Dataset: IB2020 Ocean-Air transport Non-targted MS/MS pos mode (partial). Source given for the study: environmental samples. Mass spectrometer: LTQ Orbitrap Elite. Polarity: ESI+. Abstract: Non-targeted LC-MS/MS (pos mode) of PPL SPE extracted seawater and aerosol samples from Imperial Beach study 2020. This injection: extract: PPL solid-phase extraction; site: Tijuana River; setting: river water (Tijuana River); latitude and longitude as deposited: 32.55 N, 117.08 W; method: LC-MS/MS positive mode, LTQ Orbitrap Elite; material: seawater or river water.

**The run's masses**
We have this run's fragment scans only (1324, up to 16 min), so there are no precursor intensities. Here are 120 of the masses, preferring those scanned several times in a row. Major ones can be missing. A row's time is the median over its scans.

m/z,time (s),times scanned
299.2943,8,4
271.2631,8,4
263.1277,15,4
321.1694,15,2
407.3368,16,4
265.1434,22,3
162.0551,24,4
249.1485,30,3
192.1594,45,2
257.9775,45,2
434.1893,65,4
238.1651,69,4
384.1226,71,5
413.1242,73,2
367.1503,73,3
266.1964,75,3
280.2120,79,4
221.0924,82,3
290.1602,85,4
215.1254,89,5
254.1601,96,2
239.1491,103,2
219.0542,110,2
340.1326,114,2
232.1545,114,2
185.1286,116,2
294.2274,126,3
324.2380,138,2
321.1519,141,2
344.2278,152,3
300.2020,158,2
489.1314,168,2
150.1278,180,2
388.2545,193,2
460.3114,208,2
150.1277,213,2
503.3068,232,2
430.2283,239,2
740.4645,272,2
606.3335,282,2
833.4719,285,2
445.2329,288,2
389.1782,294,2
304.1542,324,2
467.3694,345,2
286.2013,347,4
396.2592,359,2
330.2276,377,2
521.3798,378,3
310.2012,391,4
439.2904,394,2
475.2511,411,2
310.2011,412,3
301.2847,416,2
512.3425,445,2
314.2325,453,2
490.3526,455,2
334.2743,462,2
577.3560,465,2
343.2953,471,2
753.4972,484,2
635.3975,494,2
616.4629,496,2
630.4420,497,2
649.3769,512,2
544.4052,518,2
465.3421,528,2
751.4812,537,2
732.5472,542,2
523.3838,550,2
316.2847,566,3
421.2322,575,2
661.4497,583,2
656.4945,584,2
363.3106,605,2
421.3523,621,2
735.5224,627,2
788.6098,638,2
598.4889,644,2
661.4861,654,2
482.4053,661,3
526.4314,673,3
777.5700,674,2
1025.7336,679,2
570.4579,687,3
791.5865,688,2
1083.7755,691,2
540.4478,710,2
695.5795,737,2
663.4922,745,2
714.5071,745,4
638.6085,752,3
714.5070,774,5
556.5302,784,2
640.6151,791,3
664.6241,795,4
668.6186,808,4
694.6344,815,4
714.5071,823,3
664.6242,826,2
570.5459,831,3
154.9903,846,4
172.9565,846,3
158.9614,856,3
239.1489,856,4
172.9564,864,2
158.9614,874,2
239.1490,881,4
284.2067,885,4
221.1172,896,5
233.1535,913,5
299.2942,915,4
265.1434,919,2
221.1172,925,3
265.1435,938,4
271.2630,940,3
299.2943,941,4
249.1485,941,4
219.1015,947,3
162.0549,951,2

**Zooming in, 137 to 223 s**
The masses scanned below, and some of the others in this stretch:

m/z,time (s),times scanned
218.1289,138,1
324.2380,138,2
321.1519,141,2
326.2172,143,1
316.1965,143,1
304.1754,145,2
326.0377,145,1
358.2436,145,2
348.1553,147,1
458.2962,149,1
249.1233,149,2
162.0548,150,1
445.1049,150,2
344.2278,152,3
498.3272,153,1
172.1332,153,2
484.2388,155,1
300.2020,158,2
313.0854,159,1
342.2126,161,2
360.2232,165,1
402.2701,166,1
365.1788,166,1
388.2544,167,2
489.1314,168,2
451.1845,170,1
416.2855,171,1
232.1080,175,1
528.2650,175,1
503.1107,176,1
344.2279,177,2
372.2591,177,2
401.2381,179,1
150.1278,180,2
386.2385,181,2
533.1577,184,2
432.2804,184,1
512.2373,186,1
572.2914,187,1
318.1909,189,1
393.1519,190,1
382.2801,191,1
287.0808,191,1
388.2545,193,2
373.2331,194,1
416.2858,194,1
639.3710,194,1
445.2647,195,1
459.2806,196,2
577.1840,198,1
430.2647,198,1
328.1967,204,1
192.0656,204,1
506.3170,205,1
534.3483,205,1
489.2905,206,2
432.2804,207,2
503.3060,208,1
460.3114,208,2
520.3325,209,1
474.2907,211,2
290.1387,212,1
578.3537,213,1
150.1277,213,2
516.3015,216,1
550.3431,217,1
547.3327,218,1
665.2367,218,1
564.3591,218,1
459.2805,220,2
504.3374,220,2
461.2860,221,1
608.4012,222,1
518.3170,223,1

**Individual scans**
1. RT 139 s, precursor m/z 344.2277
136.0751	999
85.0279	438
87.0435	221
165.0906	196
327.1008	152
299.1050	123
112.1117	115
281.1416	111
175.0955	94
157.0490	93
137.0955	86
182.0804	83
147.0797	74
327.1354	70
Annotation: The ion is C14H34NO8+. A better scan would help confirm this. Confidence 0.92.
Peak formulas, by exact mass:
182.0804 = C9H12NO3+
175.0955 = C8H15O4+
165.0906 = C10H13O2+
157.0490 = C7H9O4+
147.0797 = C10H11O+
137.0955 = C9H13O+
87.0435 = C4H7O2+
85.0279 = C4H5O2+

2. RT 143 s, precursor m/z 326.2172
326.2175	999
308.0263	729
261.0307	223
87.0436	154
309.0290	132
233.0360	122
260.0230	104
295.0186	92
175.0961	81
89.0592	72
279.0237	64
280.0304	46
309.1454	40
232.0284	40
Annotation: C14H32NO7+; most likely C14H28O7 as [M+NH4]+. No structure assigned.

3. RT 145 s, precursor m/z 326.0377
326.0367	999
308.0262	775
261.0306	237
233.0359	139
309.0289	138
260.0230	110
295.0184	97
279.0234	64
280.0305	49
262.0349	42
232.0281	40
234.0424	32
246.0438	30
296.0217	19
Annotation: Likely Urothion, CSc1c(C(O)CO)sc2nc3nc(N)[nH]c(=O)c3nc12 (C11H11N5O3S2, [M+H]+). Confidence 0.77. Likely class: Pteridines and derivatives.
Chance of each structure for C11H11N5O3S2 [M+H]+:
Urothion, CSc1c(C(O)CO)sc2nc3nc(N)[nH]c(=O)c3nc12: 77%
not listed: 23%
Peak formulas, by exact mass:
326.0367 = C11H12N5O3S2+ (precursor)
308.0262 = C11H10N5O2S2+ loss of H2O
295.0184 = C10H9N5O2S2+•
280.0305 = C10H10N5OS2+ loss of CH2O2
261.0306 = C10H7N5O2S+•
260.0230 = C10H6N5O2S+
234.0424 = C9H8N5OS+ loss of C2H4O2S
233.0359 = C9H7N5OS+•
232.0281 = C9H6N5OS+ loss of C2H6O2S

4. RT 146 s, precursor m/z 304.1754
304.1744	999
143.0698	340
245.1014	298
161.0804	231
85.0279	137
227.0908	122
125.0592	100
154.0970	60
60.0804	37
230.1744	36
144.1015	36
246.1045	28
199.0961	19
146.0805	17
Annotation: CAR 7:1;O2, C14H25NO6, [M+H]+; acylcarnitine by its class-specific fragments.
Peak formulas, by exact mass:
304.1744 = C14H26NO6+ (precursor)
245.1014 = C11H17O6+ loss of C3H9N
230.1744 = C12H24NO3+ loss of C2H2O3
227.0908 = C11H15O5+
199.0961 = C10H15O4+ loss of C4H11NO2
161.0804 = C7H13O4+ loss of C7H13NO2
146.0805 = C6H12NO3+ loss of C8H14O3
144.1015 = C7H14NO2+ loss of C7H12O4
143.0698 = C7H11O3+ loss of C7H15NO3
125.0592 = C7H9O2+ loss of C7H17NO4
85.0279 = C4H5O2+
60.0804 = C3H10N+

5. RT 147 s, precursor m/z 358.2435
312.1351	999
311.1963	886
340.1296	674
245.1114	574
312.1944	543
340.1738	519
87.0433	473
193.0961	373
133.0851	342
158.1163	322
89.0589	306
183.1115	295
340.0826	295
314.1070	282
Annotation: Ion formula probably C15H36NO8+. A better scan would help confirm this.

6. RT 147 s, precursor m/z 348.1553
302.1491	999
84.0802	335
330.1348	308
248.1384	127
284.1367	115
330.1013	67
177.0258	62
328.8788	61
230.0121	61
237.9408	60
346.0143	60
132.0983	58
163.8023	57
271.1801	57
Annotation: Losses from the precursor: CH2O2 to 302.1491. Small ions: 84.0802 C5H10N+. Often a marker: 84.0802 (lysine or pipecolate immonium); isomers are possible.

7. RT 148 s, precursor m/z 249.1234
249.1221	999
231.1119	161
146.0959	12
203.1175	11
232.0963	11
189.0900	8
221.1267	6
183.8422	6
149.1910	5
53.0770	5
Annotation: C13H17N2O3+; most likely C13H16N2O3 as [M+H]+. No structure assigned. Confidence 0.71.
Chance of each structure for C13H16N2O3 [M+H]+:
CC1=C(N2CC2)C(=O)C(CCO)=C(N2CC2)C1=O: 7%
Cc1c(CO)c2c(n1C)C(=O)C=C(N(C)C)C2=O: 7%
not listed: 86%
Peak formulas, by exact mass:
249.1221 = C13H17N2O3+ (precursor)
232.0963 = C13H14NO3+ loss of NH3
231.1119 = C13H15N2O2+ loss of H2O
203.1175 = C12H15N2O+ loss of CH2O2
189.0900 = C12H13O2+ loss of CH4N2O
146.0959 = C10H12N+ loss of C3H5NO3

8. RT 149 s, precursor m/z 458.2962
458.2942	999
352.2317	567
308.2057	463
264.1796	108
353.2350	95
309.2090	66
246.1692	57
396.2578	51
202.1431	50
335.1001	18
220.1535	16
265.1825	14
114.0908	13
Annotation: C20H44NO10+; most likely C20H43NO10 as [M+H]+. No structure assigned. Confidence 0.81.
Chance of each structure for C20H43NO10 [M+H]+:
OCCOCCOCCOCCN(CCOCCOCCO)CCOCCOCCO (in silico): 15%
OCCOCCOCCOCCN(CCOCCO)CCOCCOCCOCCO (in silico): 3%
not listed: 82%
Peak formulas, by exact mass:
458.2942 = C20H44NO10+ (precursor)
396.2578 = C18H38NO8+ loss of C2H6O2
352.2317 = C16H34NO7+ loss of C4H10O3
308.2057 = C14H30NO6+ loss of C6H14O4
264.1796 = C12H26NO5+ loss of C8H18O5
246.1692 = C12H24NO4+
202.1431 = C10H20NO3+

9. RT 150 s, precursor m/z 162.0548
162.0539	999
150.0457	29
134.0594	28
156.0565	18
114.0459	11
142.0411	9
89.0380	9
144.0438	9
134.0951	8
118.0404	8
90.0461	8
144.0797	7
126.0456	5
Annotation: Ion formula probably C9H8NO2+.

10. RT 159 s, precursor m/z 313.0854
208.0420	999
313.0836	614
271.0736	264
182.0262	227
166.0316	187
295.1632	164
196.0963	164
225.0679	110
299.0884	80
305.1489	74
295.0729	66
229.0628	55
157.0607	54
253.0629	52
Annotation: Likely Acetaminophen mercapturate, CC(=O)Nc1ccc(O)c(SCC(NC(C)=O)C(=O)O)c1 (C13H16N2O5S, [M+H]+). Confidence 0.71. Likely class: Carboxylic acids and derivatives.
Chance of each structure for C13H16N2O5S [M+H]+:
Acetaminophen mercapturate, CC(=O)Nc1ccc(O)c(SCC(NC(C)=O)C(=O)O)c1: 71%
not listed: 29%
Peak formulas, by exact mass:
313.0836 = C13H17N2O5S+ (precursor)
295.0729 = C13H15N2O4S+ loss of H2O
271.0736 = C11H15N2O4S+ loss of C2H2O
253.0629 = C11H13N2O3S+ loss of C2H4O2
229.0628 = C9H13N2O3S+ loss of C4H4O2
225.0679 = C10H13N2O2S+ loss of C3H4O3
208.0420 = C10H10NO2S+ loss of C3H7NO3
196.0963 = C10H14NO3+ loss of C3H3NO2S
182.0262 = C8H8NO2S+ loss of C5H9NO3
166.0316 = C8H8NOS+ loss of C5H9NO4
157.0607 = C6H9N2O3+ loss of C7H8O2S

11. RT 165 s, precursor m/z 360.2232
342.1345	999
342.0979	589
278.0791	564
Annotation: Ion formula probably C14H34NO9+. Another ion of the same compound would help confirm this.

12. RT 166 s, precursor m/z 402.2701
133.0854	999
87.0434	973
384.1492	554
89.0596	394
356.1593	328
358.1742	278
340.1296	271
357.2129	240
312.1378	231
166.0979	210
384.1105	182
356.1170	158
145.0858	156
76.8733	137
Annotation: Ion formula probably C17H40NO9+. A better scan would help confirm this.

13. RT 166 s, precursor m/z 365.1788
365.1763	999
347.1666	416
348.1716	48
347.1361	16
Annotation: Losses from the precursor: H2O to 347.1666. Tentative formulas, best first: C20H29O4S+, score 0.54. If right, neutral C20H28O4S, [M+H]+.

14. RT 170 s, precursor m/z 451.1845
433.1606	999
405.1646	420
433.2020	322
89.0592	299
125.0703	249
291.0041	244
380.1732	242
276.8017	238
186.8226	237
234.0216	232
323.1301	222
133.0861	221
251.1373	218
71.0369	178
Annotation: Small ions: 125.0703 C6H9N2O+, 89.0592 C4H9O2+. Often a marker: 89.0592 (polyethylene glycol unit); isomers are possible.

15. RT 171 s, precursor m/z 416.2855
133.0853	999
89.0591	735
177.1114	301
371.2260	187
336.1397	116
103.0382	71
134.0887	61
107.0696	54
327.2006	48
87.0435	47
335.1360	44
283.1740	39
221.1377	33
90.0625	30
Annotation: C18H42NO9+; most likely C18H38O9 as [M+NH4]+. No structure assigned. Confidence 0.83. Likely class: Organooxygen compounds.
Chance of each structure for C18H38O9 [M+NH4]+:
3,6,9,12,15,18,21,24-octaoxahexacosan-1-ol, CCOCCOCCOCCOCCOCCOCCOCCOCCO: 41%
not listed: 59%
Peak formulas, by exact mass:
371.2260 = C16H35O9+ loss of C2H7N
327.2006 = C14H31O8+ loss of C4H11NO
177.1114 = C8H17O4+
133.0853 = C6H13O3+
107.0696 = C4H11O3+
103.0382 = C4H7O3+
89.0591 = C4H9O2+
87.0435 = C4H7O2+

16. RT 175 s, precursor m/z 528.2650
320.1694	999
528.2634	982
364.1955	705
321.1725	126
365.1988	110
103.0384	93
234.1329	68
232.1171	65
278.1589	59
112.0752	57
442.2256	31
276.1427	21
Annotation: Small ions: 112.0752 C6H10NO+, 103.0384 C4H7O3+.

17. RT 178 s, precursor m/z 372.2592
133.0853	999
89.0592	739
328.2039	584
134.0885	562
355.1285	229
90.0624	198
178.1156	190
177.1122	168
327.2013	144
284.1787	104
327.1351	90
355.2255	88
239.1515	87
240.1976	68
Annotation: [M+NH4]+ of C16H34O8; best candidate, uncertain: CCOCCOCCOCCOCCOCCOCCOCCO.

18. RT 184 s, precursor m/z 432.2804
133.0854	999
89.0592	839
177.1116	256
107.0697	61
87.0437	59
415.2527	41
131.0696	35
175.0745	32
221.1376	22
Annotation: Likely Nonaethylene glycol, OCCOCCOCCOCCOCCOCCOCCOCCOCCO (C18H38O10, [M+NH4]+). Confidence 0.88. Likely class: Organooxygen compounds.
Chance of each structure for C18H38O10 [M+NH4]+:
Nonaethylene glycol, OCCOCCOCCOCCOCCOCCOCCOCCOCCO: 88%
not listed: 12%
Peak formulas, by exact mass:
415.2527 = C18H39O10+ loss of NH3
177.1116 = C8H17O4+
133.0854 = C6H13O3+
107.0697 = C4H11O3+
89.0592 = C4H9O2+
87.0437 = C4H7O2+

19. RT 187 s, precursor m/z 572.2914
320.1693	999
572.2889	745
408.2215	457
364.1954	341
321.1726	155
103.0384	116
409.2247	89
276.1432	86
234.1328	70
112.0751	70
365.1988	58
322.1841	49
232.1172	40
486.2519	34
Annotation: Small ions: 112.0751 C6H10NO+, 103.0384 C4H7O3+.

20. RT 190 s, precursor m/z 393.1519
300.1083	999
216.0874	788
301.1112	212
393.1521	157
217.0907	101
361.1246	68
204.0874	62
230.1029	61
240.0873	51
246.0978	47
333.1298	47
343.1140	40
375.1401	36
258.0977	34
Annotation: [M+H]+ of C16H20N6O6; best candidate, uncertain: COC(=O)NC(C(=O)OC)C(O)Cc1c(C)nc2n(C)c3nc[nH]c3c(=O)n12. Confidence 0.67. Likely class: Carboxylic acids and derivatives.
Chance of each structure for C16H20N6O6 [M+H]+:
COC(=O)NC(C(=O)OC)C(O)Cc1c(C)nc2n(C)c3nc[nH]c3c(=O)n12: 67%
COC(=O)NC(CC(O)c1c(C)nc2n(C)c3nc[nH]c3c(=O)n12)C(=O)OC (in silico): 3%
not listed: 30%
Peak formulas, by exact mass:
393.1521 = C16H21N6O6+ (precursor)
361.1246 = C15H17N6O5+ loss of CH4O
343.1140 = C15H15N6O4+
333.1298 = C14H17N6O4+ loss of C2H4O2
300.1083 = C14H14N5O3+ loss of C2H7NO3
246.0978 = C11H12N5O2+ loss of C5H9NO4
240.0873 = C12H10N5O+ loss of C4H11NO5
230.1029 = C11H12N5O+ loss of C5H9NO5
216.0874 = C10H10N5O+ loss of C6H11NO5
204.0874 = C9H10N5O+ loss of C7H11NO5

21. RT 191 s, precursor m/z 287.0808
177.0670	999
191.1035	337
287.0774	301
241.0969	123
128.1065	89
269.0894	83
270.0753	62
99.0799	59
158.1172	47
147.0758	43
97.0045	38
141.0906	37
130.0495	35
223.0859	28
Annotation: Ion formula probably C9H21O6P2+. Confidence 0.61.
Chance of each structure for C9H20O6P2 [M+H]+:
CCC1(COP(C)(=O)OC)COP(C)(=O)OC1: 24%
COP1(=O)OC(C)(P(=O)(OC)OC)CC1(C)C: 13%
COP(=O)(OC)C1(P(=O)(OC)OC)CCCC1 (in silico): 5%
not listed: 58%
Peak formulas, by exact mass:
287.0774 = C9H21O6P2+ (precursor)
177.0670 = C7H14O3P+ loss of C2H7O3P
99.0799 = C6H11O+ loss of C3H10O5P2

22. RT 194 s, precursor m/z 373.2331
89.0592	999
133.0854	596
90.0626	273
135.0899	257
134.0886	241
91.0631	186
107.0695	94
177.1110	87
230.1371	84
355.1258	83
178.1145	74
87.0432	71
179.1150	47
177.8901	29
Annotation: Small ions: 133.0854 C6H13O3+, 107.0695 C4H11O3+, 89.0592 C4H9O2+, 87.0432 C4H7O2+. Often a marker: 133.0854 (polyethylene glycol unit), 89.0592 (polyethylene glycol unit); isomers are possible. Tentative formulas, best first: C18H33N2O6+, score 0.32.

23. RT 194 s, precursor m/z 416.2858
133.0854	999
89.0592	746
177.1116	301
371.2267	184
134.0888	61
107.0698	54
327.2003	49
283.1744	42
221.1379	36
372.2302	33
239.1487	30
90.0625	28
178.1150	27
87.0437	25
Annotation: C18H42NO9+; most likely C18H38O9 as [M+NH4]+. No structure assigned. Confidence 0.84. Likely class: Organooxygen compounds.
Chance of each structure for C18H38O9 [M+NH4]+:
3,6,9,12,15,18,21,24-octaoxahexacosan-1-ol, CCOCCOCCOCCOCCOCCOCCOCCOCCO: 41%
not listed: 59%
Peak formulas, by exact mass:
371.2267 = C16H35O9+ loss of C2H7N
327.2003 = C14H31O8+ loss of C4H11NO
283.1744 = C12H27O7+ loss of C6H15NO2
177.1116 = C8H17O4+
133.0854 = C6H13O3+
107.0698 = C4H11O3+
89.0592 = C4H9O2+

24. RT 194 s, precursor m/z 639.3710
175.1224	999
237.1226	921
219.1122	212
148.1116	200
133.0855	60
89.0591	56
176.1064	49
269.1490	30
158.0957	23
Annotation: Small ions: 148.1116 C10H14N+, 133.0855 C6H13O3+, 89.0591 C4H9O2+. Tentative formulas, best first: C29H55N2O13+, score 0.11.

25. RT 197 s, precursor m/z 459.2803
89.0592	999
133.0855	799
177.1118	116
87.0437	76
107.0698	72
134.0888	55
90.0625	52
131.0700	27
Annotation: [M+H]+ of C20H42O11; best candidate, uncertain: decaethylene glycol, OCCOCCOCCOCCOCCOCCOCCOCCOCCOCCO. Confidence 0.70. Likely class: Organooxygen compounds.
Chance of each structure for C20H42O11 [M+H]+:
decaethylene glycol, OCCOCCOCCOCCOCCOCCOCCOCCOCCOCCO: 70%
not listed: 30%
Peak formulas, by exact mass:
177.1118 = C8H17O4+
133.0855 = C6H13O3+
107.0698 = C4H11O3+
89.0592 = C4H9O2+
87.0437 = C4H7O2+

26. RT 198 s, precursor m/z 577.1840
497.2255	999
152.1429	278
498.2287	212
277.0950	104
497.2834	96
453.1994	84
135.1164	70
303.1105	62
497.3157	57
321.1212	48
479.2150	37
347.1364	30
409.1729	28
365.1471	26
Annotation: Losses from the precursor: SO3 to 497.2255. Small ions: 152.1429 C10H18N+, 135.1164 C10H15+.

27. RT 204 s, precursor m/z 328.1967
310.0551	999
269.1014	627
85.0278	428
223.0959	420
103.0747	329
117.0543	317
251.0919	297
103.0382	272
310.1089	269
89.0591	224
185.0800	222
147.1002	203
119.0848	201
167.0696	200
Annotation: The ion is C13H30NO8+. A better scan would help confirm this.

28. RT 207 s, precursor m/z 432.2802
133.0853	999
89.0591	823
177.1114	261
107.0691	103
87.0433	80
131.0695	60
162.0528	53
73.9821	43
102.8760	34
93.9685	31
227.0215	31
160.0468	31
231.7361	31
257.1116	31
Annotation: Likely Nonaethylene glycol, OCCOCCOCCOCCOCCOCCOCCOCCOCCO (C18H38O10, [M+NH4]+). Confidence 0.84. Likely class: Organooxygen compounds.
Chance of each structure for C18H38O10 [M+NH4]+:
Nonaethylene glycol, OCCOCCOCCOCCOCCOCCOCCOCCOCCO: 84%
not listed: 16%
Peak formulas, by exact mass:
177.1114 = C8H17O4+
133.0853 = C6H13O3+
131.0695 = C6H11O3+
107.0691 = C4H11O3+
89.0591 = C4H9O2+
87.0433 = C4H7O2+

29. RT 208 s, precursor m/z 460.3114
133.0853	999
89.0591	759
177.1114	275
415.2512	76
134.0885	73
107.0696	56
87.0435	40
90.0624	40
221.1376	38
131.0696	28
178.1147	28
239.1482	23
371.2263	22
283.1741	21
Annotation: [M+NH4]+ of C20H42O10; best candidate, uncertain: PEG-10EO, CCOCCOCCOCCOCCOCCOCCOCCOCCOCCO. Confidence 0.55. Likely class: Organooxygen compounds.
Chance of each structure for C20H42O10 [M+NH4]+:
PEG-10EO, CCOCCOCCOCCOCCOCCOCCOCCOCCOCCO: 55%
not listed: 45%
Peak formulas, by exact mass:
415.2512 = C18H39O10+ loss of C2H7N
177.1114 = C8H17O4+
133.0853 = C6H13O3+
107.0696 = C4H11O3+
89.0591 = C4H9O2+
87.0435 = C4H7O2+

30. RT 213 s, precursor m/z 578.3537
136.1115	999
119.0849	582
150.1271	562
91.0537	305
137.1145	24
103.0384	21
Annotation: Tentative formulas, best first: C28H52NO11+, score 0.85. Assuming C28H52NO11+: fragments: 150.1271 C10H16N+, 119.0849 C9H11+, 91.0537 C7H7+.

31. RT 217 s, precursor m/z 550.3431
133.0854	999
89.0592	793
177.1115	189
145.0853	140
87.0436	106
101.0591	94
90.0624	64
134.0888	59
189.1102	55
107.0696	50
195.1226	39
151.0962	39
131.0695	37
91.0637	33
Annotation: [M+NH4]+ of C23H48O13; a weak lead is OCCOCCOCCOCC(COCCOCCO)(COCCOCCO)COCCOCCO or something close to it. Confidence 0.51.
Peak formulas, by exact mass:
177.1115 = C8H17O4+
145.0853 = C7H13O3+
133.0854 = C6H13O3+
107.0696 = C4H11O3+
101.0591 = C5H9O2+
89.0592 = C4H9O2+
87.0436 = C4H7O2+

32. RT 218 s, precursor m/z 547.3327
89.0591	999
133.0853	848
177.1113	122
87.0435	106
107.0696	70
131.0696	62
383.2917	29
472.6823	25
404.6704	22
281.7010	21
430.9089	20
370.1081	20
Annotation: Likely dodecaethylene glycol, OCCOCCOCCOCCOCCOCCOCCOCCOCCOCCOCCOCCO (C24H50O13, [M+H]+). Confidence 0.84. Likely class: Organooxygen compounds.
Chance of each structure for C24H50O13 [M+H]+:
dodecaethylene glycol, OCCOCCOCCOCCOCCOCCOCCOCCOCCOCCOCCOCCO: 84%
not listed: 16%
Peak formulas, by exact mass:
177.1113 = C8H17O4+
133.0853 = C6H13O3+
131.0696 = C6H11O3+
107.0696 = C4H11O3+
89.0591 = C4H9O2+
87.0435 = C4H7O2+

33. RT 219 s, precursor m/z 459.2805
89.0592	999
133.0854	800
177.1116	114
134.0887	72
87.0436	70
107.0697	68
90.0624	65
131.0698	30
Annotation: [M+H]+ of C20H42O11; best candidate, uncertain: decaethylene glycol, OCCOCCOCCOCCOCCOCCOCCOCCOCCOCCO. Confidence 0.70. Likely class: Organooxygen compounds.
Chance of each structure for C20H42O11 [M+H]+:
decaethylene glycol, OCCOCCOCCOCCOCCOCCOCCOCCOCCOCCO: 70%
not listed: 30%
Peak formulas, by exact mass:
177.1116 = C8H17O4+
133.0854 = C6H13O3+
107.0697 = C4H11O3+
89.0592 = C4H9O2+
87.0436 = C4H7O2+

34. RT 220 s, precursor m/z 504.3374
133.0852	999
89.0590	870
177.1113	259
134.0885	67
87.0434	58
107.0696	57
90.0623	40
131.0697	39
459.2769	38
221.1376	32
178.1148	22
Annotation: [M+NH4]+ of C22H46O11; best candidate, uncertain: CCOCCOCCOCCOCCOCCOCCOCCOCCOCCOCCO. Confidence 0.64. Likely class: Organooxygen compounds.
Chance of each structure for C22H46O11 [M+NH4]+:
CCOCCOCCOCCOCCOCCOCCOCCOCCOCCOCCO: 64%
OCCOCCOCCOCCOCCCCOCCOCCOCCOCCOCCO: 3%
not listed: 33%
Peak formulas, by exact mass:
177.1113 = C8H17O4+
133.0852 = C6H13O3+
107.0696 = C4H11O3+
89.0590 = C4H9O2+
87.0434 = C4H7O2+

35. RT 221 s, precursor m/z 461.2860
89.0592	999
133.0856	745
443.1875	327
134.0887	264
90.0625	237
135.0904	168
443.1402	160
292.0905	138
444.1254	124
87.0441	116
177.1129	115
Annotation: Small ions: 133.0856 C6H13O3+, 89.0592 C4H9O2+, 87.0441 C4H7O2+. Often a marker: 133.0856 (polyethylene glycol unit), 89.0592 (polyethylene glycol unit); isomers are possible.

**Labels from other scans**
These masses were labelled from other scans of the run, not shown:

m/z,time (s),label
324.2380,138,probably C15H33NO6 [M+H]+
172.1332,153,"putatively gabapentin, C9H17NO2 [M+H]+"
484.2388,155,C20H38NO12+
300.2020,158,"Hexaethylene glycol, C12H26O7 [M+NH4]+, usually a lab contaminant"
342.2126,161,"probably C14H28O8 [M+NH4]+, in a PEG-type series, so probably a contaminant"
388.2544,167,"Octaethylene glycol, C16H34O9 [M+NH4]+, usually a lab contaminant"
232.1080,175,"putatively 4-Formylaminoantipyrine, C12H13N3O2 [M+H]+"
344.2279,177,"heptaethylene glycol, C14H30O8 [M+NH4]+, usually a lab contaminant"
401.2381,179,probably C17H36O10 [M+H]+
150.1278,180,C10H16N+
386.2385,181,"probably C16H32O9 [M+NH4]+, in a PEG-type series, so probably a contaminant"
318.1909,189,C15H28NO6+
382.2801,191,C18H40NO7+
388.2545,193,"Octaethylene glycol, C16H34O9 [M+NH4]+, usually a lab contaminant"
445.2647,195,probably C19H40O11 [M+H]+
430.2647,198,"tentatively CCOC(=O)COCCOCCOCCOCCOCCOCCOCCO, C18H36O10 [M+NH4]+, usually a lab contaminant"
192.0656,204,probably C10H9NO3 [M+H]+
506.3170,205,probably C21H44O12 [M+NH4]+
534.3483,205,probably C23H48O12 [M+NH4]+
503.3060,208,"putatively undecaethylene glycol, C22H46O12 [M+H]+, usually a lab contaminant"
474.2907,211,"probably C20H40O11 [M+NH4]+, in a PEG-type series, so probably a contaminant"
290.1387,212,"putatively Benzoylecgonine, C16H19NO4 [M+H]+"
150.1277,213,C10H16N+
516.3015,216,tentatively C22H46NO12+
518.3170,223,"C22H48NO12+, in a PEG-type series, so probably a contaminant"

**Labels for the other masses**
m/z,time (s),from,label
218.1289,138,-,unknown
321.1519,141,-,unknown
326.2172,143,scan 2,probably C14H28O7 [M+NH4]+
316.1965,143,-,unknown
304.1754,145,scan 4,"CAR 7:1;O2, C14H25NO6 [M+H]+"
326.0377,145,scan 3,"likely Urothion, C11H11N5O3S2 [M+H]+"
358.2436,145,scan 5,tentatively C15H36NO8+
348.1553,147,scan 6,unknown
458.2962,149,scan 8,probably C20H43NO10 [M+H]+
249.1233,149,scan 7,probably C13H16N2O3 [M+H]+
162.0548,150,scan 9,tentatively C9H8NO2+
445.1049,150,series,"likely a PEG-type polymer or detergent, in a series 44.026 Da apart in neutral mass"
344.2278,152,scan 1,"probably C14H34NO8+, in a PEG-type series, so probably a contaminant"
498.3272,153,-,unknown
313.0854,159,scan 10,"likely Acetaminophen mercapturate, C13H16N2O5S [M+H]+"
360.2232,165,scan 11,tentatively C14H34NO9+
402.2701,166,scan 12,tentatively C17H40NO9+
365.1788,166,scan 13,unknown
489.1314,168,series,"likely a PEG-type polymer or detergent, in a series 44.026 Da apart in neutral mass"
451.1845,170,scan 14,unknown
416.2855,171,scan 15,"probably C18H38O9 [M+NH4]+, in a PEG-type series, so probably a contaminant"
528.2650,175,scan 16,unknown
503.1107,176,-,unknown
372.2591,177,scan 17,"tentatively CCOCCOCCOCCOCCOCCOCCOCCO, C16H34O8 [M+NH4]+, usually a lab contaminant"
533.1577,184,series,"likely a PEG-type polymer or detergent, in a series 44.026 Da apart in neutral mass"
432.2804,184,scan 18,"likely Nonaethylene glycol, C18H38O10 [M+NH4]+, usually a lab contaminant"
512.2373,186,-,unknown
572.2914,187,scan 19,unknown
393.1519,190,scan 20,"tentatively COC(=O)NC(C(=O)OC)C(O)Cc1c(C)nc2n(C)c3nc[nH]c3c(=O)n12, C16H20N6O6 [M+H]+"
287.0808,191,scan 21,tentatively C9H21O6P2+
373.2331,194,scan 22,unknown
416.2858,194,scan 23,"probably C18H38O9 [M+NH4]+, in a PEG-type series, so probably a contaminant"
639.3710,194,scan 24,unknown
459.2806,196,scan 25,"tentatively decaethylene glycol, C20H42O11 [M+H]+, usually a lab contaminant"
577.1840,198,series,"likely a PEG-type polymer or detergent, in a series 44.026 Da apart in neutral mass"
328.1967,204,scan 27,probably C13H30NO8+
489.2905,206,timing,probably [M+H]+ of the molecule that gives 506.3170 (C21H44O12)
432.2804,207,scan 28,"likely Nonaethylene glycol, C18H38O10 [M+NH4]+, usually a lab contaminant"
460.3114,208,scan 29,"tentatively PEG-10EO, C20H42O10 [M+NH4]+, usually a lab contaminant"
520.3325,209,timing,"probably [M+NH4]+ of the molecule that gives 503.3060 (putatively undecaethylene glycol), usually a lab contaminant"
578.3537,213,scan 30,unknown
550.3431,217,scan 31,"tentatively OCCOCCOCCOCC(COCCOCCO)(COCCOCCO)COCCOCCO or an isomer, C23H48O13 [M+NH4]+, usually a lab contaminant"
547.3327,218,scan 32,"likely dodecaethylene glycol, C24H50O13 [M+H]+, usually a lab contaminant"
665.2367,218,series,"likely a PEG-type polymer or detergent, in a series 44.026 Da apart in neutral mass"
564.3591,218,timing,"probably [M+NH4]+ of the molecule that gives 547.3327 (likely dodecaethylene glycol), usually a lab contaminant"
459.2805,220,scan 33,"tentatively decaethylene glycol, C20H42O11 [M+H]+, usually a lab contaminant"
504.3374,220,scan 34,"tentatively CCOCCOCCOCCOCCOCCOCCOCCOCCOCCOCCO, C22H46O11 [M+NH4]+, usually a lab contaminant"
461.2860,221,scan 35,unknown
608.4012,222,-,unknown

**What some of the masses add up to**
- At 205 s, 2 masses probably come from one molecule, C21H44O12: 506.3170 [M+NH4]+ and 489.2905 [M+H]+.
- At 208 s, 2 masses probably come from one molecule, putatively undecaethylene glycol (C22H46O12), usually a lab contaminant: 503.3060 [M+H]+ and 520.3325 [M+NH4]+.
- At 218 s, 2 masses probably come from one molecule, likely dodecaethylene glycol (C24H50O13), usually a lab contaminant: 547.3327 [M+H]+ and 564.3591 [M+NH4]+.